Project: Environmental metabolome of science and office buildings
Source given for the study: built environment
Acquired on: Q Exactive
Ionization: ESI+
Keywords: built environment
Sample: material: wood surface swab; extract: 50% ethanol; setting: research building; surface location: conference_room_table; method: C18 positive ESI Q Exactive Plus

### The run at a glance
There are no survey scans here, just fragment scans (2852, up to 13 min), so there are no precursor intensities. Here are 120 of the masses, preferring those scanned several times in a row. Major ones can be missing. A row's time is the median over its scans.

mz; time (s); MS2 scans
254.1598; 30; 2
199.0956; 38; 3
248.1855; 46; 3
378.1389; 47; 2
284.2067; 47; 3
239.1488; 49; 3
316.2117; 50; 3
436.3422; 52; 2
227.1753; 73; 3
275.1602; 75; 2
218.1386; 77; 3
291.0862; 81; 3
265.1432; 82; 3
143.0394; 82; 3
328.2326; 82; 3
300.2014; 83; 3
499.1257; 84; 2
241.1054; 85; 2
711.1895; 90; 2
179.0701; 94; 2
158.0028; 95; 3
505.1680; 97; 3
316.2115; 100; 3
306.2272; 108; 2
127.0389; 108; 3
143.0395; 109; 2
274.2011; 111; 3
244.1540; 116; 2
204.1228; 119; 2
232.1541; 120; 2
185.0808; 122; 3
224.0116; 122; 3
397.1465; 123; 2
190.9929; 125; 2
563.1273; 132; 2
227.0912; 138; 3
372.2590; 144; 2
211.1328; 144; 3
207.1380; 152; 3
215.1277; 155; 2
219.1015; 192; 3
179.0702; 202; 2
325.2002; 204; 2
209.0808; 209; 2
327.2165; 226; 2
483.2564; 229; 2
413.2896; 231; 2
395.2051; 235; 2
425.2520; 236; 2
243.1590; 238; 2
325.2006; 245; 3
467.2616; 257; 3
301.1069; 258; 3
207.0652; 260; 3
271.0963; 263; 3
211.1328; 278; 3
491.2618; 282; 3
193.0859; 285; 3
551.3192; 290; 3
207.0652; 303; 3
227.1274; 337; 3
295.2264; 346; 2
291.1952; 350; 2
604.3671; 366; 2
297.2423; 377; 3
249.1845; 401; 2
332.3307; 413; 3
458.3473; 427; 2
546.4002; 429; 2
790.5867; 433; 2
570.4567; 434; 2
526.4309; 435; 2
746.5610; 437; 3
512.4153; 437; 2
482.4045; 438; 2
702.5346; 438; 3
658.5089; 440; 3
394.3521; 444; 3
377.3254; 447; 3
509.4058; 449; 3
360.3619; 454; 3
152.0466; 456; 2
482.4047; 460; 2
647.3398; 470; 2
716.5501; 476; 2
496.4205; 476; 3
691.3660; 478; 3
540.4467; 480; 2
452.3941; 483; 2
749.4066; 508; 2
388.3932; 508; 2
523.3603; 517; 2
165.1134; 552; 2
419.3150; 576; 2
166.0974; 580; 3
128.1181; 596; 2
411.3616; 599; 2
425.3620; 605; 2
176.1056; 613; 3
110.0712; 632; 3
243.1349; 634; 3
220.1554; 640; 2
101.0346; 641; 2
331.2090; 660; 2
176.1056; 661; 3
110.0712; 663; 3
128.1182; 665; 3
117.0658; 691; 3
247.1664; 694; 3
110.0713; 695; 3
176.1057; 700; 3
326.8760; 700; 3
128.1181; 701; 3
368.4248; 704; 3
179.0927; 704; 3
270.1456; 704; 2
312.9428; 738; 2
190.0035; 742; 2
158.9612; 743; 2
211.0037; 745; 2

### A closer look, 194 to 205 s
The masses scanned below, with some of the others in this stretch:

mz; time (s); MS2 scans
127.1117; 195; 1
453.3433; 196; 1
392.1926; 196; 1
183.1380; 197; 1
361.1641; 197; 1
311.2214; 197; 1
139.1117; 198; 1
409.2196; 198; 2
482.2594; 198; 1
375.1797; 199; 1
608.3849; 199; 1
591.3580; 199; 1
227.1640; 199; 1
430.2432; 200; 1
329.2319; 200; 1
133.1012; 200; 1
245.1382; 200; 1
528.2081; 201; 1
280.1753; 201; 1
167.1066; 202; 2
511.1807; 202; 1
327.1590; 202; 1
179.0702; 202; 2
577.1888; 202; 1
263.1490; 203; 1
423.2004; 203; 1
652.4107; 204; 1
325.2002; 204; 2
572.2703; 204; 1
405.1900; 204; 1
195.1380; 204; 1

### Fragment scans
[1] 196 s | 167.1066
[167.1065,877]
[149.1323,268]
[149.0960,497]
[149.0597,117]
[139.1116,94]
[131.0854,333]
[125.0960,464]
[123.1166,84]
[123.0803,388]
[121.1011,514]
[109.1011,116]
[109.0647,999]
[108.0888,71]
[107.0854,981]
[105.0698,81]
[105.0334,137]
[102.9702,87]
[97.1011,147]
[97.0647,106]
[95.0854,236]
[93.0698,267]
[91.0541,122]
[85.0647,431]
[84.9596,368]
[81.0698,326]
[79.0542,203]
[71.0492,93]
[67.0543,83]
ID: Composition C10H15O2+; not identified further.
Peaks:
  67.0543 C5H7+
  71.0492 C4H7O+ loss of C6H8O
  79.0542 C6H7+ loss of C4H8O2
  81.0698 C6H9+ loss of C4H6O2
  85.0647 C5H9O+ loss of C5H6O
  91.0541 C7H7+ loss of C3H8O2
  93.0698 C7H9+ loss of C3H6O2
  95.0854 C7H11+ loss of C3H4O2
  97.0647 C6H9O+ loss of C4H6O
  97.1011 C7H13+ loss of C3H2O2
  105.0334 C7H5O+
  105.0698 C8H9+ loss of C2H6O2
  107.0854 C8H11+ loss of C2H4O2
  109.0647 C7H9O+ loss of C3H6O
  109.1011 C8H13+ loss of C2H2O2
  121.1011 C9H13+ loss of CH2O2
  123.0803 C8H11O+ loss of C2H4O
  123.1166 C9H15+ loss of CO2
  125.0960 C8H13O+ loss of C2H2O
  131.0854 C10H11+ loss of 2 H2O
  139.1116 C9H15O+ loss of CO
  149.0960 C10H13O+ loss of H2O
  167.1065 C10H15O2+ (precursor)

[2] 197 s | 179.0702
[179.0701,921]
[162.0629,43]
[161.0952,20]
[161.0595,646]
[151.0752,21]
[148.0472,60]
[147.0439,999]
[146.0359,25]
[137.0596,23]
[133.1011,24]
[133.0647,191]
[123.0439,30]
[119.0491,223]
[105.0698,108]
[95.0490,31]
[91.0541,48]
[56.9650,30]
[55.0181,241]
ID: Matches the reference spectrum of Coniferyl aldehyde. Formula C10H10O3, ion [M+H]+, structure COc1cc(C=CC=O)ccc1O. Class: Phenols.
Peaks:
  55.0181 C3H3O+
  91.0541 C7H7+ benzyl/tropylium
  95.0490 C6H7O+ loss of C4H4O2
  105.0698 C8H9+ loss of C2H2O3
  119.0491 C8H7O+ loss of C2H4O2
  123.0439 C7H7O2+ from *c1ccc(O)c(OC)c1
  133.0647 C9H9O+ loss of CH2O2
  137.0596 C8H9O2+ loss of C2H2O
  147.0439 C9H7O2+ coumaroyl acylium
  151.0752 C9H11O2+ loss of CO
  161.0595 C10H9O2+ loss of H2O
  179.0701 C10H11O3+ (precursor)

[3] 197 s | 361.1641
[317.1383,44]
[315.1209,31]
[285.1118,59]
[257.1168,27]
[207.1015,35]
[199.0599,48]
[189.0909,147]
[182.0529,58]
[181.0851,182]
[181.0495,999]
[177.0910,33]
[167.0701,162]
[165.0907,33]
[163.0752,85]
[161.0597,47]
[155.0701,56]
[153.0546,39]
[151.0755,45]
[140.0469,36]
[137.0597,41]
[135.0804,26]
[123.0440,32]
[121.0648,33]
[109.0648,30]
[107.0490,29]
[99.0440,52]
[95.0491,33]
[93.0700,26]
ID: Composition C20H25O6+; not identified further.
Peaks:
  99.0440 C5H7O2+
  137.0597 C8H9O2+
  151.0755 C9H11O2+
  155.0701 C8H11O3+
  161.0597 C10H9O2+
  163.0752 C10H11O2+
  167.0701 C9H11O3+
  181.0495 C9H9O4+
  181.0851 C10H13O3+
  189.0909 C12H13O2+
  199.0599 C9H11O5+
  285.1118 C17H17O4+ loss of C3H8O2
  317.1383 C18H21O5+ loss of C2H4O

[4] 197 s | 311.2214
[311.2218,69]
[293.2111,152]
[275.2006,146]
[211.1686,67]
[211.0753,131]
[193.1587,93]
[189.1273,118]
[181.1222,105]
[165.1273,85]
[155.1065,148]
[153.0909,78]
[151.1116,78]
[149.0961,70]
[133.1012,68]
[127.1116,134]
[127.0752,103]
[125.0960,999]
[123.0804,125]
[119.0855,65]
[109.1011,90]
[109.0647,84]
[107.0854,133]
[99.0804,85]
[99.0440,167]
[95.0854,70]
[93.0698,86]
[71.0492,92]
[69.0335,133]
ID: Composition C18H31O4+; not identified further.
Peaks:
  69.0335 C4H5O+
  71.0492 C4H7O+
  93.0698 C7H9+
  95.0854 C7H11+
  99.0440 C5H7O2+
  99.0804 C6H11O+
  107.0854 C8H11+
  109.0647 C7H9O+
  109.1011 C8H13+
  119.0855 C9H11+
  123.0804 C8H11O+
  125.0960 C8H13O+
  127.0752 C7H11O2+
  127.1116 C8H15O+
  133.1012 C10H13+
  149.0961 C10H13O+
  151.1116 C10H15O+
  153.0909 C9H13O2+
  155.1065 C9H15O2+
  165.1273 C11H17O+
  181.1222 C11H17O2+
  193.1587 C13H21O+
  211.1686 C13H23O2+
  275.2006 C18H27O2+ loss of 2 H2O
  293.2111 C18H29O3+ loss of H2O
  311.2218 C18H31O4+ (precursor)

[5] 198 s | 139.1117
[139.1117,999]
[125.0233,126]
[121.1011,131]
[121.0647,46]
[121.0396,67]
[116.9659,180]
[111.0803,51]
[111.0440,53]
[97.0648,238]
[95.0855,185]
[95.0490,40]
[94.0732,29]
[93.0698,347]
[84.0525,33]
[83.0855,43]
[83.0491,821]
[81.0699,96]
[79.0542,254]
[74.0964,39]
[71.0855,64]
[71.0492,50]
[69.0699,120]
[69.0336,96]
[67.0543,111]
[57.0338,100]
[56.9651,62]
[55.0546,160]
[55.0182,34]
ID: Composition C9H15O+; not identified further.
Peaks:
  55.0182 C3H3O+ loss of C6H12
  55.0546 C4H7+ loss of C5H8O
  57.0338 C3H5O+ loss of C6H10
  67.0543 C5H7+ loss of C4H8O
  69.0336 C4H5O+ loss of C5H10
  69.0699 C5H9+ loss of C4H6O
  71.0492 C4H7O+ loss of C5H8
  71.0855 C5H11+ loss of C4H4O
  79.0542 C6H7+ loss of C3H8O
  81.0699 C6H9+ loss of C3H6O
  83.0491 C5H7O+ loss of C4H8
  83.0855 C6H11+ loss of C3H4O
  93.0698 C7H9+ loss of C2H6O
  95.0490 C6H7O+ loss of C3H8
  95.0855 C7H11+ loss of C2H4O
  97.0648 C6H9O+ loss of C3H6
  111.0803 C7H11O+ loss of C2H4
  121.1011 C9H13+ loss of H2O
  139.1117 C9H15O+ (precursor)

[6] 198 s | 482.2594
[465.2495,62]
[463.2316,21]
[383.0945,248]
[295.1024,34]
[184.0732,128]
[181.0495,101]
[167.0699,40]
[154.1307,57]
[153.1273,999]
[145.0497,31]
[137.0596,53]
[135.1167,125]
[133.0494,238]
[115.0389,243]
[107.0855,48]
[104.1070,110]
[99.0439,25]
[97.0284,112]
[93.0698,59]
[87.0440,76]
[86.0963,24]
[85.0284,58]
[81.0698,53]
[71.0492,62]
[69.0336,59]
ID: Likely formula C21H36O11 ([M+NH4]+, ion C21H40NO11+).
Peaks:
  69.0336 C4H5O+
  71.0492 C4H7O+
  81.0698 C6H9+
  85.0284 C4H5O2+
  87.0440 C4H7O2+
  93.0698 C7H9+
  97.0284 C5H5O2+
  107.0855 C8H11+
  115.0389 C5H7O3+
  133.0494 C5H9O4+
  135.1167 C10H15+
  137.0596 C8H9O2+
  153.1273 C10H17O+
  181.0495 C9H9O4+
Structure candidates for C21H36O11 [M+NH4]+, most likely first:
  0.13 C=CC1(C)CCC(C(C)(C)OC2OC(COC3OCC(O)(CO)C3O)C(O)C(O)C2O)O1
  0.04 CC1(C)C2CCC(O)(COC3OC(COC4OCC(O)(CO)C4O)C(O)C(O)C3O)C1C2
  0.04 CC1(C)OC2(C)CCC1CC2OC1OC(COC2OCC(O)(CO)C2O)C(O)C(O)C1O
  0.04 Linalool oxide D 3-[apiosyl-(1->6)-glucoside], C=CC1(C)CCC(OC2OC(COC3OCC(O)(CO)C3O)C(O)C(O)C2O)C(C)(C)O1
  0.75 none of these

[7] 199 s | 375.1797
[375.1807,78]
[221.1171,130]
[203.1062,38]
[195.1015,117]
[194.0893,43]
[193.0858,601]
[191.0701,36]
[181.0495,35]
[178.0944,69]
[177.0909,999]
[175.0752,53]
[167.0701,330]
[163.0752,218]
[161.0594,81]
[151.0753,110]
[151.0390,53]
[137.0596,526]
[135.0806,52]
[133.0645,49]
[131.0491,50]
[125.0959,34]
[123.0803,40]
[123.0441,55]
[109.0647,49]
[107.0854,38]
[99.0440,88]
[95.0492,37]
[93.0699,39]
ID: Composition C21H27O6+; not identified further.
Peaks:
  99.0440 C5H7O2+
  109.0647 C7H9O+
  123.0441 C7H7O2+
  131.0491 C9H7O+
  133.0645 C9H9O+
  135.0806 C9H11O+
  137.0596 C8H9O2+
  151.0390 C8H7O3+
  151.0753 C9H11O2+
  161.0594 C10H9O2+
  163.0752 C10H11O2+
  167.0701 C9H11O3+
  175.0752 C11H11O2+
  177.0909 C11H13O2+
  193.0858 C11H13O3+
  195.1015 C11H15O3+
  221.1171 C13H17O3+
  375.1807 C21H27O6+ (precursor)

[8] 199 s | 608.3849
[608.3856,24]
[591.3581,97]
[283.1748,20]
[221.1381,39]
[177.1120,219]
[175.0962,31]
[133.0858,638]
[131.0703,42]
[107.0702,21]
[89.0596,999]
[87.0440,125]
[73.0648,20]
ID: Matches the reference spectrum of HO-PEG13-OH. Formula C26H54O14, ion [M+NH4]+, structure OCCOCCOCCOCCOCCOCCOCCOCCOCCOCCOCCOCCOCCO. Isomers are not excluded.
Peaks:
  73.0648 C4H9O+
  87.0440 C4H7O2+
  89.0596 C4H9O2+ from *CCOCCO
  133.0858 C6H13O3+ from *CCOCCOCCO
  177.1120 C8H17O4+ from *CCOCCOCCOCCO
  221.1381 C10H21O5+ from *CCOCCOCCOCCOCCO
  608.3856 C26H58NO14+ (precursor)

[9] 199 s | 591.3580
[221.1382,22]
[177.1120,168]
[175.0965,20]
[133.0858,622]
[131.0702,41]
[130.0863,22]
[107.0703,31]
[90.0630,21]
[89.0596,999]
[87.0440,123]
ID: Appears at about the same time as scan 8, and the two masses fit one molecule, C26H54O14, as [M+NH4]+ there and [M+H]+ here. [M+H]+ of HO-PEG13-OH (C26H54O14); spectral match. OCCOCCOCCOCCOCCOCCOCCOCCOCCOCCOCCOCCOCCO.
Peaks:
  87.0440 C4H7O2+
  89.0596 C4H9O2+ from *CCOCCO
  131.0702 C6H11O3+
  133.0858 C6H13O3+ from *CCOCCOCCO
  175.0965 C8H15O4+
  177.1120 C8H17O4+ from *CCOCCOCCOCCO
  221.1382 C10H21O5+ from *CCOCCOCCOCCOCCO

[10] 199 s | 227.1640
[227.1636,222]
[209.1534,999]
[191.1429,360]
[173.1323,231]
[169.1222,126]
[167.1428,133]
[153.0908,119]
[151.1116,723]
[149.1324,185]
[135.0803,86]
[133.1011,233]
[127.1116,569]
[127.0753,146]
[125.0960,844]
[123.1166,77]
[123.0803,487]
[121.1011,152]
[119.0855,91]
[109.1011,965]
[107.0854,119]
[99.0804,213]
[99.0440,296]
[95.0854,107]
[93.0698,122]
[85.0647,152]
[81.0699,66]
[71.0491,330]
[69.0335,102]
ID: Likely formula C13H22O3 ([M+H]+, ion C13H23O3+).
Peaks:
  69.0335 C4H5O+
  71.0491 C4H7O+
  81.0699 C6H9+
  85.0647 C5H9O+
  93.0698 C7H9+
  95.0854 C7H11+
  99.0440 C5H7O2+
  99.0804 C6H11O+
  107.0854 C8H11+
  109.1011 C8H13+
  119.0855 C9H11+
  121.1011 C9H13+
  123.0803 C8H11O+
  123.1166 C9H15+
  125.0960 C8H13O+
  127.0753 C7H11O2+
  127.1116 C8H15O+
  133.1011 C10H13+
  149.1324 C11H17+ loss of C2H6O3
  151.1116 C10H15O+ loss of C3H8O2
  153.0908 C9H13O2+ loss of C4H10O
  167.1428 C11H19O+ loss of C2H4O2
  169.1222 C10H17O2+ loss of C3H6O
  173.1323 C13H17+ loss of 3 H2O
  191.1429 C13H19O+ loss of 2 H2O
  209.1534 C13H21O2+ loss of H2O
  227.1636 C13H23O3+ (precursor)
Structure candidates for C13H22O3 [M+H]+, most likely first:
  0.17 6,6-dimethyl-2,5,10-undecanetrione, CC(=O)CCCC(C)(C)C(=O)CCC(C)=O
  0.83 none of these

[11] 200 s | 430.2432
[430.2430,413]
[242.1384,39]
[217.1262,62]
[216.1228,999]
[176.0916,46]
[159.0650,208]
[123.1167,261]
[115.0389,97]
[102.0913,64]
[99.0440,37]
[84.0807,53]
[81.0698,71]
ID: Composition C21H36NO8+; not identified further. Class: Carboxylic acids and derivatives.
Peaks:
  81.0698 C6H9+
  84.0807 C5H10N+
  102.0913 C5H12NO+
  115.0389 C5H7O3+
  123.1167 C9H15+
  159.0650 C7H11O4+
  176.0916 C7H14NO4+
  216.1228 C10H18NO4+
  430.2430 C21H36NO8+ (precursor)

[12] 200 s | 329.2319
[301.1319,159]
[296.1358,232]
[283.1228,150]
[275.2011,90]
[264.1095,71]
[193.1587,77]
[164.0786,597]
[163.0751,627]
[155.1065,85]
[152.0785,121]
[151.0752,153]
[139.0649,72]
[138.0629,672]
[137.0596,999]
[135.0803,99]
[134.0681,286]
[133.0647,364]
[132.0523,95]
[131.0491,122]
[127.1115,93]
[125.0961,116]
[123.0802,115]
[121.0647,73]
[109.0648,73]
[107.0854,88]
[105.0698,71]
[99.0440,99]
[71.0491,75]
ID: Composition C18H33O5+; not identified further. This ion alone may not settle the call.
Peaks:
  71.0491 C4H7O+
  99.0440 C5H7O2+
  105.0698 C8H9+
  107.0854 C8H11+
  109.0648 C7H9O+
  121.0647 C8H9O+
  123.0802 C8H11O+
  125.0961 C8H13O+
  127.1115 C8H15O+
  131.0491 C9H7O+
  133.0647 C9H9O+
  135.0803 C9H11O+
  137.0596 C8H9O2+
  151.0752 C9H11O2+
  155.1065 C9H15O2+
  163.0751 C10H11O2+
  193.1587 C13H21O+
  275.2011 C18H27O2+ loss of 3 H2O

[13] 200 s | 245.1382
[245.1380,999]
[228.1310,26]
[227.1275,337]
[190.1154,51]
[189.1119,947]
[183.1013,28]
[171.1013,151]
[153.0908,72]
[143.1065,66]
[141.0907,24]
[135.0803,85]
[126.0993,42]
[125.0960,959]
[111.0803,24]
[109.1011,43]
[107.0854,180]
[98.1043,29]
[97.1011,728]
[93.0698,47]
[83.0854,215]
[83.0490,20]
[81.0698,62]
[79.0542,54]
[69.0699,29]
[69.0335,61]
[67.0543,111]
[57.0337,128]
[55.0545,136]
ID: Composition C12H21O5+; not identified further.
Peaks:
  55.0545 C4H7+
  57.0337 C3H5O+
  67.0543 C5H7+
  69.0335 C4H5O+
  79.0542 C6H7+
  81.0698 C6H9+
  83.0854 C6H11+
  93.0698 C7H9+
  97.1011 C7H13+
  107.0854 C8H11+
  109.1011 C8H13+
  125.0960 C8H13O+
  135.0803 C9H11O+
  143.1065 C8H15O2+
  153.0908 C9H13O2+ loss of C3H8O3
  171.1013 C9H15O3+ loss of C3H6O2
  189.1119 C9H17O4+ loss of C3H4O
  227.1275 C12H19O4+ loss of H2O
  245.1380 C12H21O5+ (precursor)

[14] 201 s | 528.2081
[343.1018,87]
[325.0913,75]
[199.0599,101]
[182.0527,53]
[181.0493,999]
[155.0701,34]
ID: Likely formula C24H30O12 ([M+NH4]+, ion C24H34NO12+). Class: Tannins.
Peaks:
  181.0493 C9H9O4+
  199.0599 C9H11O5+
  325.0913 C15H17O8+
  343.1018 C15H19O9+

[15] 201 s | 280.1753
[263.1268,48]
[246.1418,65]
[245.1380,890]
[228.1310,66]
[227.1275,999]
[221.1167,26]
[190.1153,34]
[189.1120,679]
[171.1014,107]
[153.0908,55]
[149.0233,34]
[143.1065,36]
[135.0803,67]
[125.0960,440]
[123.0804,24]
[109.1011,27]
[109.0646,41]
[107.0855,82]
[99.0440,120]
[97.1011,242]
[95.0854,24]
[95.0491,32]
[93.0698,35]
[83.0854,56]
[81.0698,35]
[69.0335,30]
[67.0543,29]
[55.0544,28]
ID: Likely formula C12H22O6 ([M+NH4]+, ion C12H26NO6+).
Peaks:
  83.0854 C6H11+
  97.1011 C7H13+
  99.0440 C5H7O2+
  107.0855 C8H11+
  109.0646 C7H9O+
  125.0960 C8H13O+
  135.0803 C9H11O+
  153.0908 C9H13O2+
  171.1014 C9H15O3+
  189.1120 C9H17O4+ loss of C3H9NO2
  227.1275 C12H19O4+ loss of 2 H2O + NH3
  245.1380 C12H21O5+ loss of H2O + NH3

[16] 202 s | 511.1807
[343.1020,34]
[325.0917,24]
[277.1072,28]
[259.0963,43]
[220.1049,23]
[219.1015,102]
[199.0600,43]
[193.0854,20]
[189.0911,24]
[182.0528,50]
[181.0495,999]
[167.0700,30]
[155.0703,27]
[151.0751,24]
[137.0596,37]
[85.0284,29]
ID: Comes out with scan 14, and the two masses fit one molecule, C24H30O12, as [M+NH4]+ there and [M+H]+ here. The ion is then C24H31O12+.
Peaks:
  181.0495 C9H9O4+
  199.0600 C9H11O5+
  219.1015 C13H15O3+
  259.0963 C15H15O4+

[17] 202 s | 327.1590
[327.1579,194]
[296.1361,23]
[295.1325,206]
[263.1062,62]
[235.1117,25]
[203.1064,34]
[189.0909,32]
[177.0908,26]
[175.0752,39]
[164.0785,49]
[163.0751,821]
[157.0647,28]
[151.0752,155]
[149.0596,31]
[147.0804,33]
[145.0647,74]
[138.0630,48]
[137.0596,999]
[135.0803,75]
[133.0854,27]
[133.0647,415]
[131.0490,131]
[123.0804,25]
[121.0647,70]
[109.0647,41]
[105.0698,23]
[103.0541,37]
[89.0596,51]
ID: Composition C20H23O4+; not identified further.
Peaks:
  109.0647 C7H9O+
  121.0647 C8H9O+
  131.0490 C9H7O+
  133.0647 C9H9O+
  135.0803 C9H11O+
  137.0596 C8H9O2+
  145.0647 C10H9O+
  151.0752 C9H11O2+
  163.0751 C10H11O2+
  263.1062 C18H15O2+
  295.1325 C19H19O3+ loss of CH4O
  327.1579 C20H23O4+ (precursor)

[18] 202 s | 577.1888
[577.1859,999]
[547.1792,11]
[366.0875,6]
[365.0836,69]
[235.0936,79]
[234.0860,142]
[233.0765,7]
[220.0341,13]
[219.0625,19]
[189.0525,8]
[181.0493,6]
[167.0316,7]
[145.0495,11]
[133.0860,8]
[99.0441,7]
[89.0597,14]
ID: Likely formula C26H34O13 ([M+Na]+, ion C26H34NaO13+). Class: Tannins.
Peaks:
  89.0597 C4H9O2+
  99.0441 C5H7O2+
  133.0860 C6H13O3+
  145.0495 C6H9O4+
  167.0316 C6H8NaO4+
  181.0493 C9H9O4+
  189.0525 C9H10NaO3+
  219.0625 C10H12NaO4+
  234.0860 C11H15NaO4+•
  235.0936 C11H16NaO4+
  365.0836 C15H18NaO9+
  547.1792 C25H32NaO12+ loss of CH2O
  577.1859 C26H34NaO13+ (precursor)
Structure candidates for C26H34O13 [M+Na]+, most likely first:
  0.20 COc1cc(C(=O)OCC2OC(Oc3c(OC)cc(CCCO)cc3OC)C(O)C(O)C2O)cc(OC)c1O (in silico)
  0.80 none of these

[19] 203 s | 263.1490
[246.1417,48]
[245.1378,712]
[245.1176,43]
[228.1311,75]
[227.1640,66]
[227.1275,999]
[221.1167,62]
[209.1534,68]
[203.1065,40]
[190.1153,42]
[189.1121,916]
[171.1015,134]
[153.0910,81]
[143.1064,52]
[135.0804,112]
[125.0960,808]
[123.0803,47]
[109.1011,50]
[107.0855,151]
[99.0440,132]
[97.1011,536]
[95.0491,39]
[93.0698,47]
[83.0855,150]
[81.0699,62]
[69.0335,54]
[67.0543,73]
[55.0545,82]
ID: Elutes with scan 15, and together they fit one molecule, C12H22O6, as [M+NH4]+ there and [M+H]+ here. Tentative: MG 9:1;O2 (C12H22O6, [M+H]+). (monoacylglycerol).
Peaks:
  55.0545 C4H7+
  67.0543 C5H7+
  69.0335 C4H5O+
  81.0699 C6H9+
  83.0855 C6H11+
  93.0698 C7H9+
  97.1011 C7H13+
  107.0855 C8H11+
  109.1011 C8H13+
  125.0960 C8H13O+
  135.0804 C9H11O+
  143.1064 C8H15O2+
  153.0910 C9H13O2+
  171.1015 C9H15O3+ loss of C3H8O3
  189.1121 C9H17O4+ loss of C3H6O2
  227.1275 C12H19O4+ loss of 2 H2O
  245.1378 C12H21O5+ loss of H2O

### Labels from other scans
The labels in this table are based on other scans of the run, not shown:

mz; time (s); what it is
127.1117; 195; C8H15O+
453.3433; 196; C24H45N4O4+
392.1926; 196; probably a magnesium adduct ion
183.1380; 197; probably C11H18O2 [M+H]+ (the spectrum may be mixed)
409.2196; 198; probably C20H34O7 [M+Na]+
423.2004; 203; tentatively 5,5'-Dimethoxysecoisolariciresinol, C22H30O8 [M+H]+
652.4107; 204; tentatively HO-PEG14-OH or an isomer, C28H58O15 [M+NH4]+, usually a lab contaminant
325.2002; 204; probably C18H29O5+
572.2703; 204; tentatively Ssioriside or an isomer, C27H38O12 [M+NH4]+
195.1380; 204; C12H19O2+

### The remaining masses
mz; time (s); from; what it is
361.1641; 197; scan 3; C20H25O6+
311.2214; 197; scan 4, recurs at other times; C18H31O4+ (perhaps background, or a peak's tail)
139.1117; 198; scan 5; C9H15O+
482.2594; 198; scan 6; probably C21H36O11 [M+NH4]+
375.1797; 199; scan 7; C21H27O6+
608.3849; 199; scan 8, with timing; probably [M+NH4]+ of the molecule that gives 591.3580 (putatively HO-PEG13-OH), usually a lab contaminant
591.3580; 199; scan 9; putatively HO-PEG13-OH, C26H54O14 [M+H]+, usually a lab contaminant
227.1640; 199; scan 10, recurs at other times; probably C13H22O3 [M+H]+ (perhaps background, or a peak's tail)
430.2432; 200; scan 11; C21H36NO8+
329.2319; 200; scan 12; probably C18H33O5+
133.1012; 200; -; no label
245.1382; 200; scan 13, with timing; probably [M+H-H2O]+ of the molecule that gives 263.1490 (tentatively MG 9:1;O2 or an isomer)
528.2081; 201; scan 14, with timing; probably [M+NH4]+ of the molecule that gives 511.1807 (C24H30O12)
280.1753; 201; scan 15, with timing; probably [M+NH4]+ of the molecule that gives 263.1490 (tentatively MG 9:1;O2 or an isomer)
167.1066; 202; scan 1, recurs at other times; C10H15O2+ (perhaps background, or a peak's tail)
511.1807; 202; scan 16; probably C24H30O12 [M+H]+
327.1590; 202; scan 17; C20H23O4+
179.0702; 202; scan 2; putatively Coniferyl aldehyde, C10H10O3 [M+H]+
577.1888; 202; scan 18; probably C26H34O13 [M+Na]+
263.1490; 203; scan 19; tentatively MG 9:1;O2 or an isomer, C12H22O6 [M+H]+
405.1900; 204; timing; probably [M+H-H2O]+ of the molecule that gives 423.2004 (tentatively 5,5'-Dimethoxysecoisolariciresinol)

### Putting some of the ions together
- At 199 s, 2 masses probably come from one molecule, putatively HO-PEG13-OH (C26H54O14), usually a lab contaminant: 591.3580 [M+H]+ and 608.3849 [M+NH4]+.
- At 202 s, 2 masses probably come from one molecule, C24H30O12: 511.1807 [M+H]+ and 528.2081 [M+NH4]+.
- At 203 s, 3 masses probably come from one molecule, tentatively MG 9:1;O2 or an isomer (C12H22O6): 263.1490 [M+H]+, 280.1753 [M+NH4]+ and 245.1382 [M+H-H2O]+.
- At 203 s, 2 masses probably come from one molecule, tentatively 5,5'-Dimethoxysecoisolariciresinol (C22H30O8): 423.2004 [M+H]+ and 405.1900 [M+H-H2O]+.